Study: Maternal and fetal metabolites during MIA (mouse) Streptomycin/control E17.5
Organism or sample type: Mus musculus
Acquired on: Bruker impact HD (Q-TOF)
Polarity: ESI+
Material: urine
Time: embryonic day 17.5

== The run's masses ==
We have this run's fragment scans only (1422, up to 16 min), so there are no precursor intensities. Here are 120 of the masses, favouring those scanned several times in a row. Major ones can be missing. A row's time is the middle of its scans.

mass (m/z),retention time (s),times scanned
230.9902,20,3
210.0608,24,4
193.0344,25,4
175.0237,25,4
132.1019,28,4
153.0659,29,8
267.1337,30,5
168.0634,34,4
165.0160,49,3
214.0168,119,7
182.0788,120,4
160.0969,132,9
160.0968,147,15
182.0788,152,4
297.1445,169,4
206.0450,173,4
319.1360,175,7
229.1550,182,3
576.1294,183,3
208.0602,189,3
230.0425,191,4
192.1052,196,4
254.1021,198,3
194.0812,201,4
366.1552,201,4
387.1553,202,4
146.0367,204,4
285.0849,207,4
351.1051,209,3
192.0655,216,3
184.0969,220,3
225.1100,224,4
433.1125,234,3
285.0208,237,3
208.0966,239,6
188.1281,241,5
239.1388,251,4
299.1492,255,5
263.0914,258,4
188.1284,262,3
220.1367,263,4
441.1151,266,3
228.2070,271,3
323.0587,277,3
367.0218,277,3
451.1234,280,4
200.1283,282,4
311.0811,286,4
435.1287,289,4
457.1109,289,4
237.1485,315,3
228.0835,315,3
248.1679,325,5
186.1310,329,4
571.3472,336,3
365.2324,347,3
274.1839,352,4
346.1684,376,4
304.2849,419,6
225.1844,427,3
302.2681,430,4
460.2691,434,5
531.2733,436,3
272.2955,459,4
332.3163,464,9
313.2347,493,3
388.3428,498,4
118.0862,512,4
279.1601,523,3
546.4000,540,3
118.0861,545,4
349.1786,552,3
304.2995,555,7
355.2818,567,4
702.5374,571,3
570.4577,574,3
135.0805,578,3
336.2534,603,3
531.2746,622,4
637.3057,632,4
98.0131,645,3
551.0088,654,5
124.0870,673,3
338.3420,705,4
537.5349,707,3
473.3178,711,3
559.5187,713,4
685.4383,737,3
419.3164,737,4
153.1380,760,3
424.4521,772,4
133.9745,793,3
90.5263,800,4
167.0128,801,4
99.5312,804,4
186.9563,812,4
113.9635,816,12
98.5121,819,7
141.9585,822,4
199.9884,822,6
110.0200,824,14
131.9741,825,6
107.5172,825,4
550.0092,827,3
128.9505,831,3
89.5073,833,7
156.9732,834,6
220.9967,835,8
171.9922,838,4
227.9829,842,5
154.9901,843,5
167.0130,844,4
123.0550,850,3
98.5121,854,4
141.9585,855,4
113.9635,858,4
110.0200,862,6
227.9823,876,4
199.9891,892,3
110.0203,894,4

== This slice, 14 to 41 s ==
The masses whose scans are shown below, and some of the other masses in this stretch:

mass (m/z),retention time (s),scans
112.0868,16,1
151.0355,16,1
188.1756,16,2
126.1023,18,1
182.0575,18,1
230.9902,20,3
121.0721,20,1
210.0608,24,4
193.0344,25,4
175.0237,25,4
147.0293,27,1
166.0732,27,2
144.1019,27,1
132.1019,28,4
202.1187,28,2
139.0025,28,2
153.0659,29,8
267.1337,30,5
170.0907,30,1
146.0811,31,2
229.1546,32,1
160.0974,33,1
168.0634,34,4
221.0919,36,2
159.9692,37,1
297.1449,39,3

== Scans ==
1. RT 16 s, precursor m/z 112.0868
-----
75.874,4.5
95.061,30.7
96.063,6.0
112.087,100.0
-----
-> Ion C5H10N3+, likely [M+H]+ of C5H9N3; structure open.
Candidates for C5H9N3 [M+H]+, with the chance of each:
0.34 Betazole, NCCc1ccn[nH]1
0.05 Histamine, NCCc1c[nH]cn1
0.61 not listed
Peaks:
m/z 95.061 C5H7N2+ (loss of NH3)
m/z 112.087 C5H10N3+ precursor

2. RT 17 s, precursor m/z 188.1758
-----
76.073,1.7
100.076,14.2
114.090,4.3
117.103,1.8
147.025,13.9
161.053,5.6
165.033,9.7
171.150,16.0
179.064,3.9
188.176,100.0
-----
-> Ion C9H22N3O+, likely [M+H]+ of C9H21N3O; structure open.

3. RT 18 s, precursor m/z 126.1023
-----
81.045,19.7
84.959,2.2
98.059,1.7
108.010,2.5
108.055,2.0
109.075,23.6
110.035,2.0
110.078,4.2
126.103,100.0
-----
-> Ion C6H12N3+, likely [M+H]+ of C6H11N3; structure open.
Peaks:
m/z 81.045 C4H5N2+ (loss of C2H7N)
m/z 109.075 C6H9N2+ (loss of NH3)
m/z 126.103 C6H12N3+ precursor

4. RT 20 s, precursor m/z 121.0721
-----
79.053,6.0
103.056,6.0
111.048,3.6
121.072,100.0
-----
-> Best ion formula, uncertain: C2H9N4O2+.

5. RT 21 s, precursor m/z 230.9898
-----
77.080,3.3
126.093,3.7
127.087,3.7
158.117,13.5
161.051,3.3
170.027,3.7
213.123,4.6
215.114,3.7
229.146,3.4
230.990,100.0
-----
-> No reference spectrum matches. Formula: undetermined.

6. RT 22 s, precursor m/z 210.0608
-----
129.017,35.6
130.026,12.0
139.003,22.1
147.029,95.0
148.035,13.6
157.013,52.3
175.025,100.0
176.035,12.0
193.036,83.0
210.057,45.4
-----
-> Likely Citric acid, O=C(O)CC(O)(CC(=O)O)C(=O)O (C6H8O7, [M+NH4]+). Class: Carboxylic acids and derivatives.
Candidates for C6H8O7 [M+NH4]+, with the chance of each:
0.77 Citric acid, O=C(O)CC(O)(CC(=O)O)C(=O)O
0.03 Isocitric acid, O=C(O)CC(C(=O)O)C(O)C(=O)O
0.20 not listed
Peaks:
m/z 147.029 C5H7O5+ (loss of CH5NO2)
m/z 157.013 C6H5O5+ (loss of 2 H2O + NH3)
m/z 175.025 C6H7O6+ (loss of H2O + NH3)
m/z 193.036 C6H9O7+ (loss of NH3)

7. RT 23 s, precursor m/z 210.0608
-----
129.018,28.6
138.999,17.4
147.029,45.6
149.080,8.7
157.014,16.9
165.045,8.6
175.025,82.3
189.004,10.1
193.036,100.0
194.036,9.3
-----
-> Composition C6H12NO7+; not identified further. This scan alone may not settle the call.
Peaks:
m/z 129.018 C5H5O4+
m/z 147.029 C5H7O5+ (loss of CH5NO2)
m/z 157.014 C6H5O5+ (loss of 2 H2O + NH3)
m/z 175.025 C6H7O6+ (loss of H2O + NH3)
m/z 193.036 C6H9O7+ (loss of NH3)

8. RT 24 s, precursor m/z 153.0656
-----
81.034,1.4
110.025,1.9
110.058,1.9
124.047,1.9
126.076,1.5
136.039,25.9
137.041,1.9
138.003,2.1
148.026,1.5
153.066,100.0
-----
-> Likely N1-Methyl-4-pyridone-3-carboxamide, Cn1ccc(=O)c(C(N)=O)c1 (C7H8N2O2, [M+H]+). Class: Pyridines and derivatives. This scan alone may not settle the call.
Candidates for C7H8N2O2 [M+H]+, with the chance of each:
0.71 N1-Methyl-4-pyridone-3-carboxamide, Cn1ccc(=O)c(C(N)=O)c1
0.29 not listed
Peaks:
m/z 81.034 C5H5O+ (loss of C2H4N2O)
m/z 110.025 C5H4NO2+ (loss of C2H5N)
m/z 136.039 C7H6NO2+ (loss of NH3)
m/z 153.066 C7H9N2O2+ precursor

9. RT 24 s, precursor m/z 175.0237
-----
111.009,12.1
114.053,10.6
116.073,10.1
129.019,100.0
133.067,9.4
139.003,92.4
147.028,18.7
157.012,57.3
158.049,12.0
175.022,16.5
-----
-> Appears at about the same time as scan 6, and the two masses fit one molecule, C6H8O7, as [M+NH4]+ there and [M+H-H2O]+ here. Tentatively Citric acid, O=C(O)CC(O)(CC(=O)O)C(=O)O (C6H8O7, [M+H-H2O]+). This scan alone may not settle the call.
Candidates, with the chance of each:
0.63 Citric acid, O=C(O)CC(O)(CC(=O)O)C(=O)O as [M+H-H2O]+
0.07 Aconitic acid, O=C(O)C=C(CC(=O)O)C(=O)O as [M+H]+
0.30 not listed
Peaks:
m/z 111.009 C5H3O3+ (loss of CH2O2 + H2O)
m/z 129.019 C5H5O4+ (loss of CH2O2)
m/z 147.028 C5H7O5+ (loss of CO)
m/z 175.022 C6H7O6+ precursor

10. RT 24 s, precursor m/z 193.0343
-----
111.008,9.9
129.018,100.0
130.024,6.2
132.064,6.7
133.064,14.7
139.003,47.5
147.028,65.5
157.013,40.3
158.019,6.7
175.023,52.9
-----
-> Appears at about the same time as scan 6, and together they fit one molecule, C6H8O7, as [M+NH4]+ there and [M+H]+ here. C6H8O7, [M+H]+: Citric acid or an isomer (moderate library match). O=C(O)CC(O)(CC(=O)O)C(=O)O. Compound class: Organic acids and derivatives / Carboxylic acids and derivatives.
Peaks:
m/z 111.008 C5H3O3+
m/z 129.018 C5H5O4+ (loss of CH2O2 + H2O)
m/z 147.028 C5H7O5+ (loss of CH2O2)
m/z 157.013 C6H5O5+ (loss of 2 H2O)
m/z 175.023 C6H7O6+ (loss of H2O)

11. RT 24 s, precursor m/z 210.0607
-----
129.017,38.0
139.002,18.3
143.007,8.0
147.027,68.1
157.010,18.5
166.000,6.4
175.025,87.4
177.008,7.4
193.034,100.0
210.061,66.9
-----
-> Composition C6H12NO7+; not identified further. This scan alone may not settle the call.
Candidates for C6H8O7 [M+NH4]+, with the chance of each:
0.21 Citric acid, O=C(O)CC(O)(CC(=O)O)C(=O)O
0.79 not listed
Peaks:
m/z 175.025 C6H7O6+ (loss of H2O + NH3)
m/z 193.034 C6H9O7+ (loss of NH3)
m/z 210.061 C6H12NO7+ precursor

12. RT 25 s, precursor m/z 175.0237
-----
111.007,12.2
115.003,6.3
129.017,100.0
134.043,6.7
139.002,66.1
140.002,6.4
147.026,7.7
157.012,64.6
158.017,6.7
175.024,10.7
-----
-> Appears at about the same time as scan 6, and together they fit one molecule, C6H8O7, as [M+NH4]+ there and [M+H-H2O]+ here. So this ion is probably C6H7O6+.
Peaks:
m/z 111.007 C5H3O3+ (loss of CH2O2 + H2O)
m/z 115.003 C4H3O4+ (loss of C2H4O2)
m/z 157.012 C6H5O5+ (loss of H2O)
m/z 175.024 C6H7O6+ precursor

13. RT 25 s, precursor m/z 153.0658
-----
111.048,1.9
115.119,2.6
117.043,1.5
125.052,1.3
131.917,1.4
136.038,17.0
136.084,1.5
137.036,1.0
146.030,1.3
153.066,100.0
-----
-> Ion C7H9N2O2+, likely [M+H]+ of C7H8N2O2; structure open.

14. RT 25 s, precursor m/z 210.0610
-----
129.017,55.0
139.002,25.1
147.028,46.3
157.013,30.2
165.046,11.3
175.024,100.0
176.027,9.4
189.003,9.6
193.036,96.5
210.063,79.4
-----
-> Likely Citric acid, O=C(O)CC(O)(CC(=O)O)C(=O)O (C6H8O7, [M+NH4]+). Class: Carboxylic acids and derivatives.
Candidates for C6H8O7 [M+NH4]+, with the chance of each:
0.79 Citric acid, O=C(O)CC(O)(CC(=O)O)C(=O)O
0.03 Isocitric acid, O=C(O)CC(C(=O)O)C(O)C(=O)O
0.18 not listed
Peaks:
m/z 129.017 C5H5O4+
m/z 147.028 C5H7O5+ (loss of CH5NO2)
m/z 157.013 C6H5O5+ (loss of 2 H2O + NH3)
m/z 175.024 C6H7O6+ (loss of H2O + NH3)
m/z 193.036 C6H9O7+ (loss of NH3)
m/z 210.063 C6H12NO7+ precursor

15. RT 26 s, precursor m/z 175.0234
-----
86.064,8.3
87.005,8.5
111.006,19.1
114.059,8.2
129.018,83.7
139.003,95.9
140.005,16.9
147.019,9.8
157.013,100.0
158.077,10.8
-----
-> Appears at about the same time as scan 6, and the two masses fit one molecule, C6H8O7, as [M+NH4]+ there and [M+H-H2O]+ here. Tentatively Citric acid, O=C(O)CC(O)(CC(=O)O)C(=O)O (C6H8O7, [M+H-H2O]+). This scan alone may not settle the call.
Candidates for C6H8O7 [M+H-H2O]+, with the chance of each:
0.60 Citric acid, O=C(O)CC(O)(CC(=O)O)C(=O)O
0.07 2-(dioxiran-3-ylmethyl)-2-hydroxybutanedioic acid, O=C(O)CC(O)(CC1OO1)C(=O)O
0.04 2-[(3R)-3,5,5-trihydroxy-2-oxooxolan-3-yl]acetic acid, O=C(O)CC1(O)CC(O)(O)OC1=O
0.29 not listed
Peaks:
m/z 129.018 C5H5O4+ (loss of CH2O2)
m/z 157.013 C6H5O5+ (loss of H2O)

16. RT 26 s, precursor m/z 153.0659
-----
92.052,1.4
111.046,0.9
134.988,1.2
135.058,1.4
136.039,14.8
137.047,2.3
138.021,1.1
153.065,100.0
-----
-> Ion C7H9N2O2+, likely [M+H]+ of C7H8N2O2; structure open. This scan alone may not settle the call.
Candidates for C7H8N2O2 [M+H]+, with the chance of each:
0.31 N1-Methyl-4-pyridone-3-carboxamide, Cn1ccc(=O)c(C(N)=O)c1
0.69 not listed
Peaks:
m/z 136.039 C7H6NO2+ (loss of NH3)
m/z 153.065 C7H9N2O2+ precursor

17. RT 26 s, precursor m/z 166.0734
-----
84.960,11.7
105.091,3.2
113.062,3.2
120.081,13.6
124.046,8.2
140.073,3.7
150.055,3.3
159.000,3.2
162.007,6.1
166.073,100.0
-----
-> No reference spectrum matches. Formula: undetermined. Small ions: 105.091 C5H13O2+.

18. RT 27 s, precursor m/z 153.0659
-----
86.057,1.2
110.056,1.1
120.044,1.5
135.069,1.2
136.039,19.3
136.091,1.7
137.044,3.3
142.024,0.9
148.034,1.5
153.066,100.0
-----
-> Likely N1-Methyl-4-pyridone-3-carboxamide, Cn1ccc(=O)c(C(N)=O)c1 (C7H8N2O2, [M+H]+). Class: Pyridines and derivatives. This scan alone may not settle the call.
Candidates for C7H8N2O2 [M+H]+, with the chance of each:
0.73 N1-Methyl-4-pyridone-3-carboxamide, Cn1ccc(=O)c(C(N)=O)c1
0.27 not listed
Peaks:
m/z 136.039 C7H6NO2+ (loss of NH3)
m/z 153.066 C7H9N2O2+ precursor

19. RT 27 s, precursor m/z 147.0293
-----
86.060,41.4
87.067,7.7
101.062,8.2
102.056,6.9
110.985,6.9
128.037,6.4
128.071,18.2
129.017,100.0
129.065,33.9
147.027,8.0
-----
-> Best ion formula, uncertain: C5H7O5+. This scan alone may not settle the call.

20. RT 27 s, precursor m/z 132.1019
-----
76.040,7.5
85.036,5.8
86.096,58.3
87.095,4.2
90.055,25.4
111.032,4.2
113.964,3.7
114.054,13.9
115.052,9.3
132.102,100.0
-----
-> Ion C6H14NO2+, likely [M+H]+ of C6H13NO2; structure open. Class: Carboxylic acids and derivatives. This scan alone may not settle the call.
Peaks:
m/z 76.040 C2H6NO2+ (loss of C4H8)
m/z 86.096 C5H12N+ (loss of CH2O2)
m/z 90.055 C3H8NO2+ (loss of C3H6)
m/z 132.102 C6H14NO2+ precursor

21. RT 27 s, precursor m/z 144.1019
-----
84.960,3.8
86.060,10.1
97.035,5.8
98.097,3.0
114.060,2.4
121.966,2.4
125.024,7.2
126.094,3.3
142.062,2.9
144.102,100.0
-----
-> Composition C7H14NO2+; not identified further.

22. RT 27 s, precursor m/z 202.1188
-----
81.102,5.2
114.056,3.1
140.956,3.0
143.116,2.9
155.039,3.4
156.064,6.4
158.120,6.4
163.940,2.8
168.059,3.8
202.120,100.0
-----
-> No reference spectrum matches. Formula: undetermined. Small ions: 114.056 C5H8NO2+.

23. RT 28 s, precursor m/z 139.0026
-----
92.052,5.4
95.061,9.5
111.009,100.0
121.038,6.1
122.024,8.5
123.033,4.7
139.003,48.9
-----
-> Best ion formula, uncertain: C6H3O4+. This scan alone may not settle the call.
Peaks:
m/z 111.009 C5H3O3+ (loss of CO)
m/z 139.003 C6H3O4+ precursor

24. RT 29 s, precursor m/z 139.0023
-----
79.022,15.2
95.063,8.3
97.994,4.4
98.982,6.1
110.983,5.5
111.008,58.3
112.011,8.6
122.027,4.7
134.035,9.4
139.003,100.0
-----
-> Best ion formula, uncertain: C6H3O4+. This scan alone may not settle the call.
Peaks:
m/z 111.008 C5H3O3+ (loss of CO)
m/z 139.003 C6H3O4+ precursor

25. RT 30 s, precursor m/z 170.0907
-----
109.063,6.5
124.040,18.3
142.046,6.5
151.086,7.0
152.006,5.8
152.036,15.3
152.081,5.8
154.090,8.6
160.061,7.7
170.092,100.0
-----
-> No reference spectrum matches. Formula: undetermined. Precursor loses H2O to 152.081.

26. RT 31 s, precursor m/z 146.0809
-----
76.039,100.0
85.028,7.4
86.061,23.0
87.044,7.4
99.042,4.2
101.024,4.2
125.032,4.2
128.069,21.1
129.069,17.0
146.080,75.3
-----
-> Ion C6H12NO3+, likely [M+H]+ of C6H11NO3; structure open. This scan alone may not settle the call.
Candidates for C6H11NO3 [M+H]+, with the chance of each:
0.08 N-Isobutyrylglycine, CC(C)C(=O)NCC(=O)O
0.07 N-butyrylglycine, CCCC(=O)NCC(=O)O
0.85 not listed
Peaks:
m/z 76.039 C2H6NO2+ (loss of C4H6O)
m/z 85.028 C4H5O2+ (loss of C2H7NO)
m/z 86.061 C4H8NO+ (loss of C2H4O2)
m/z 87.044 C4H7O2+ (loss of C2H5NO)
m/z 101.024 C4H5O3+ (loss of C2H7N)
m/z 146.080 C6H12NO3+ precursor

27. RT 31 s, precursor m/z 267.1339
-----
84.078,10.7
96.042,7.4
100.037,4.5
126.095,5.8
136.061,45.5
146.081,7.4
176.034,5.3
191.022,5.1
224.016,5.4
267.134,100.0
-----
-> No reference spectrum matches. Formula candidates: C13H19N2O4+, score 0.10. Small ions: 146.081 C6H12NO3+.

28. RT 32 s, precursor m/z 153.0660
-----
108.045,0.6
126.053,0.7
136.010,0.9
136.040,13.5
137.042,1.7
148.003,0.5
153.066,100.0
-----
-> Likely N1-Methyl-4-pyridone-3-carboxamide, Cn1ccc(=O)c(C(N)=O)c1 (C7H8N2O2, [M+H]+). Class: Pyridines and derivatives.
Candidates for C7H8N2O2 [M+H]+, with the chance of each:
0.78 N1-Methyl-4-pyridone-3-carboxamide, Cn1ccc(=O)c(C(N)=O)c1
0.22 not listed
Peaks:
m/z 108.045 C6H6NO+ (loss of CH3NO)
m/z 136.040 C7H6NO2+ (loss of NH3)
m/z 153.066 C7H9N2O2+ precursor

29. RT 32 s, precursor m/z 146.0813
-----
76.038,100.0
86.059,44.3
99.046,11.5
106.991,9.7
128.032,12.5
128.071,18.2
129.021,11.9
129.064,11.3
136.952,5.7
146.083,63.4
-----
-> Ion C6H12NO3+, likely [M+H]+ of C6H11NO3; structure open. This scan alone may not settle the call.
Candidates for C6H11NO3 [M+H]+, with the chance of each:
0.08 N-Isobutyrylglycine, CC(C)C(=O)NCC(=O)O
0.07 N-butyrylglycine, CCCC(=O)NCC(=O)O
0.85 not listed
Peaks:
m/z 76.038 C2H6NO2+ (loss of C4H6O)
m/z 86.059 C4H8NO+ (loss of C2H4O2)
m/z 128.071 C6H10NO2+ (loss of H2O)
m/z 146.083 C6H12NO3+ precursor

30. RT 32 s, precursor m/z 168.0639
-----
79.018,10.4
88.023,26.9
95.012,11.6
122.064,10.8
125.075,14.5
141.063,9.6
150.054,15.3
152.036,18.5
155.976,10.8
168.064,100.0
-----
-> Elutes with scan 26, and the two masses fit one molecule, C6H11NO3, as [M+H]+ there and [M+Na]+ here. That would make the ion C6H11NNaO3+.

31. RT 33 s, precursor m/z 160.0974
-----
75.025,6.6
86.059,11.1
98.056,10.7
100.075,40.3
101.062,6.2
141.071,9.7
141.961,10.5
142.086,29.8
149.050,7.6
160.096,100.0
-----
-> Ion C7H14NO3+, likely [M+H]+ of C7H13NO3; structure open.
Candidates for C7H13NO3 [M+H]+, with the chance of each:
0.24 C2:0 N-Acyl 5-aminovaleric acid, CC(=O)NCCCCC(=O)O
0.04 COC(=O)C1CC(O)CCN1
0.04 methyl 5-(hydroxymethyl)pyrrolidine-2-carboxylate, COC(=O)C1CCC(CO)N1
0.68 not listed
Peaks:
m/z 86.059 C4H8NO+ (loss of C3H6O2)
m/z 100.075 C5H10NO+ (loss of C2H4O2)
m/z 142.086 C7H12NO2+ (loss of H2O)
m/z 160.096 C7H14NO3+ precursor

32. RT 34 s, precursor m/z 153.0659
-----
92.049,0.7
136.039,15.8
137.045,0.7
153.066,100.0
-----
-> Likely N1-Methyl-4-pyridone-3-carboxamide, Cn1ccc(=O)c(C(N)=O)c1 (C7H8N2O2, [M+H]+). Class: Pyridines and derivatives.
Candidates for C7H8N2O2 [M+H]+, with the chance of each:
0.79 N1-Methyl-4-pyridone-3-carboxamide, Cn1ccc(=O)c(C(N)=O)c1
0.21 not listed
Peaks:
m/z 92.049 C6H6N+ (loss of CH3NO2)
m/z 136.039 C7H6NO2+ (loss of NH3)
m/z 153.066 C7H9N2O2+ precursor

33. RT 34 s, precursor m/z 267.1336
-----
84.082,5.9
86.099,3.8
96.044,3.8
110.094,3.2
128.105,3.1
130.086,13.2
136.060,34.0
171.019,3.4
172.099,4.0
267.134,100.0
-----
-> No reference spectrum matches. Formula candidates: C13H19N2O4+, score 0.71. The first would be C13H18N2O4 as [M+H]+. Assuming C13H19N2O4+: fragment formulas: 136.060 C4H10NO4+, 130.086 C6H12NO2+, 96.044 C5H6NO+, 84.082 C5H10N+.

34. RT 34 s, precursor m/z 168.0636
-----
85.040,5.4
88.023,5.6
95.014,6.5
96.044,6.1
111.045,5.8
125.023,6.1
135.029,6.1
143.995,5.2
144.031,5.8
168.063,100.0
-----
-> Appears at about the same time as scan 26, and the two masses fit one molecule, C6H11NO3, as [M+H]+ there and [M+Na]+ here. So this ion is probably C6H11NNaO3+.

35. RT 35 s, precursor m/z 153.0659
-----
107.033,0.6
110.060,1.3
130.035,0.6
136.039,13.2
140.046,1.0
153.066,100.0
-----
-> Ion C7H9N2O2+, likely [M+H]+ of C7H8N2O2; structure open.
Candidates for C7H8N2O2 [M+H]+, with the chance of each:
0.49 N1-Methyl-4-pyridone-3-carboxamide, Cn1ccc(=O)c(C(N)=O)c1
0.06 2,6-dihydroxybenzenecarboximidamide, N=C(N)c1c(O)cccc1O
0.45 not listed
Peaks:
m/z 110.060 C6H8NO+ (loss of HNCO)
m/z 136.039 C7H6NO2+ (loss of NH3)
m/z 153.066 C7H9N2O2+ precursor

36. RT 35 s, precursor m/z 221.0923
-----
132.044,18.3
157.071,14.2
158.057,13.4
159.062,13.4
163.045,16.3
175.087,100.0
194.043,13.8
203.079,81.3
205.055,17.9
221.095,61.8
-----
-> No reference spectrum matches. Formula: undetermined. Precursor loses CH2O2 to 175.087.

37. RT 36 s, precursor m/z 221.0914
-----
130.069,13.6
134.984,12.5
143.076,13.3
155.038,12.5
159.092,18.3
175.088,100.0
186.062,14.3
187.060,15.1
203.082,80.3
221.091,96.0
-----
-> Best ion formula, uncertain: C11H13N2O3+.
Peaks:
m/z 159.092 C10H11N2+ (loss of CH2O3)
m/z 175.088 C10H11N2O+ (loss of CH2O2)
m/z 203.082 C11H11N2O2+ (loss of H2O)
m/z 221.091 C11H13N2O3+ precursor

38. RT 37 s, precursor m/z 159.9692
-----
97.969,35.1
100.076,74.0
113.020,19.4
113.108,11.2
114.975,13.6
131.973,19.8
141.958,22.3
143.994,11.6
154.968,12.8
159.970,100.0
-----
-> Best ion formula, uncertain: C4H2NO4S+. The call may need more than this one scan.

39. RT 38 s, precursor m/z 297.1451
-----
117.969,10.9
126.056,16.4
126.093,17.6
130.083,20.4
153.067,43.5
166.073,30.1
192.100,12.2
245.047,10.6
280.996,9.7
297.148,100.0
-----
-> Best ion formula, uncertain: C14H21N2O5+. The call may need more than this one scan.

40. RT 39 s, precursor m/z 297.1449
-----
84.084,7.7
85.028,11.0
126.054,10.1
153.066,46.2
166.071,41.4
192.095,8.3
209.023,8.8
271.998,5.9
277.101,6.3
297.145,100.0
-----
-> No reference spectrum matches. Formula candidates: C14H21N2O5+, score 0.13.

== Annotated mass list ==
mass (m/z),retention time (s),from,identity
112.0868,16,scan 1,probably C5H9N3 [M+H]+
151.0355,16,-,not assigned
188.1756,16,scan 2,probably C9H21N3O [M+H]+
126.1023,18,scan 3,probably C6H11N3 [M+H]+
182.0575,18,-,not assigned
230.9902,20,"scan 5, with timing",probably [M+K]+ of the molecule that gives 210.0608 (likely Citric acid)
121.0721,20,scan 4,tentatively C2H9N4O2+
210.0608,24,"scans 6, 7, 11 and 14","likely Citric acid, C6H8O7 [M+NH4]+"
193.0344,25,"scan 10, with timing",probably [M+H]+ of the molecule that gives 210.0608 (likely Citric acid)
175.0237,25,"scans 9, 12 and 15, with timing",probably [M+H-H2O]+ of the molecule that gives 210.0608 (likely Citric acid)
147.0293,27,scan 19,tentatively C5H7O5+
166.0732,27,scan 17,not assigned
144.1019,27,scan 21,probably C7H14NO2+
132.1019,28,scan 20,probably C6H13NO2 [M+H]+
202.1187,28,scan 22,not assigned
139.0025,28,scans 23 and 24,tentatively C6H3O4+
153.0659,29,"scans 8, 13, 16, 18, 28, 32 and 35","likely N1-Methyl-4-pyridone-3-carboxamide, C7H8N2O2 [M+H]+"
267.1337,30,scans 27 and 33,not assigned
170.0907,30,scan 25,not assigned
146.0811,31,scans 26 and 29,probably C6H11NO3 [M+H]+
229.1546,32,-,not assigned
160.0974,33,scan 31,probably C7H13NO3 [M+H]+
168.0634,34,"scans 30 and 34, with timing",probably [M+Na]+ of the molecule that gives 146.0811 (C6H11NO3)
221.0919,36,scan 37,tentatively C11H13N2O3+
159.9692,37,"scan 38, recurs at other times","tentatively C4H2NO4S+ (perhaps background, or a peak's tail)"
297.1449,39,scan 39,tentatively C14H21N2O5+

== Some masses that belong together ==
- At 24 s, 4 masses probably come from one molecule, likely Citric acid (C6H8O7): 210.0608 [M+NH4]+, 193.0344 [M+H]+, 230.9902 [M+K]+ and 175.0237 [M+H-H2O]+.
- At 31 s, 2 masses probably come from one molecule, C6H11NO3: 146.0811 [M+H]+ and 168.0634 [M+Na]+.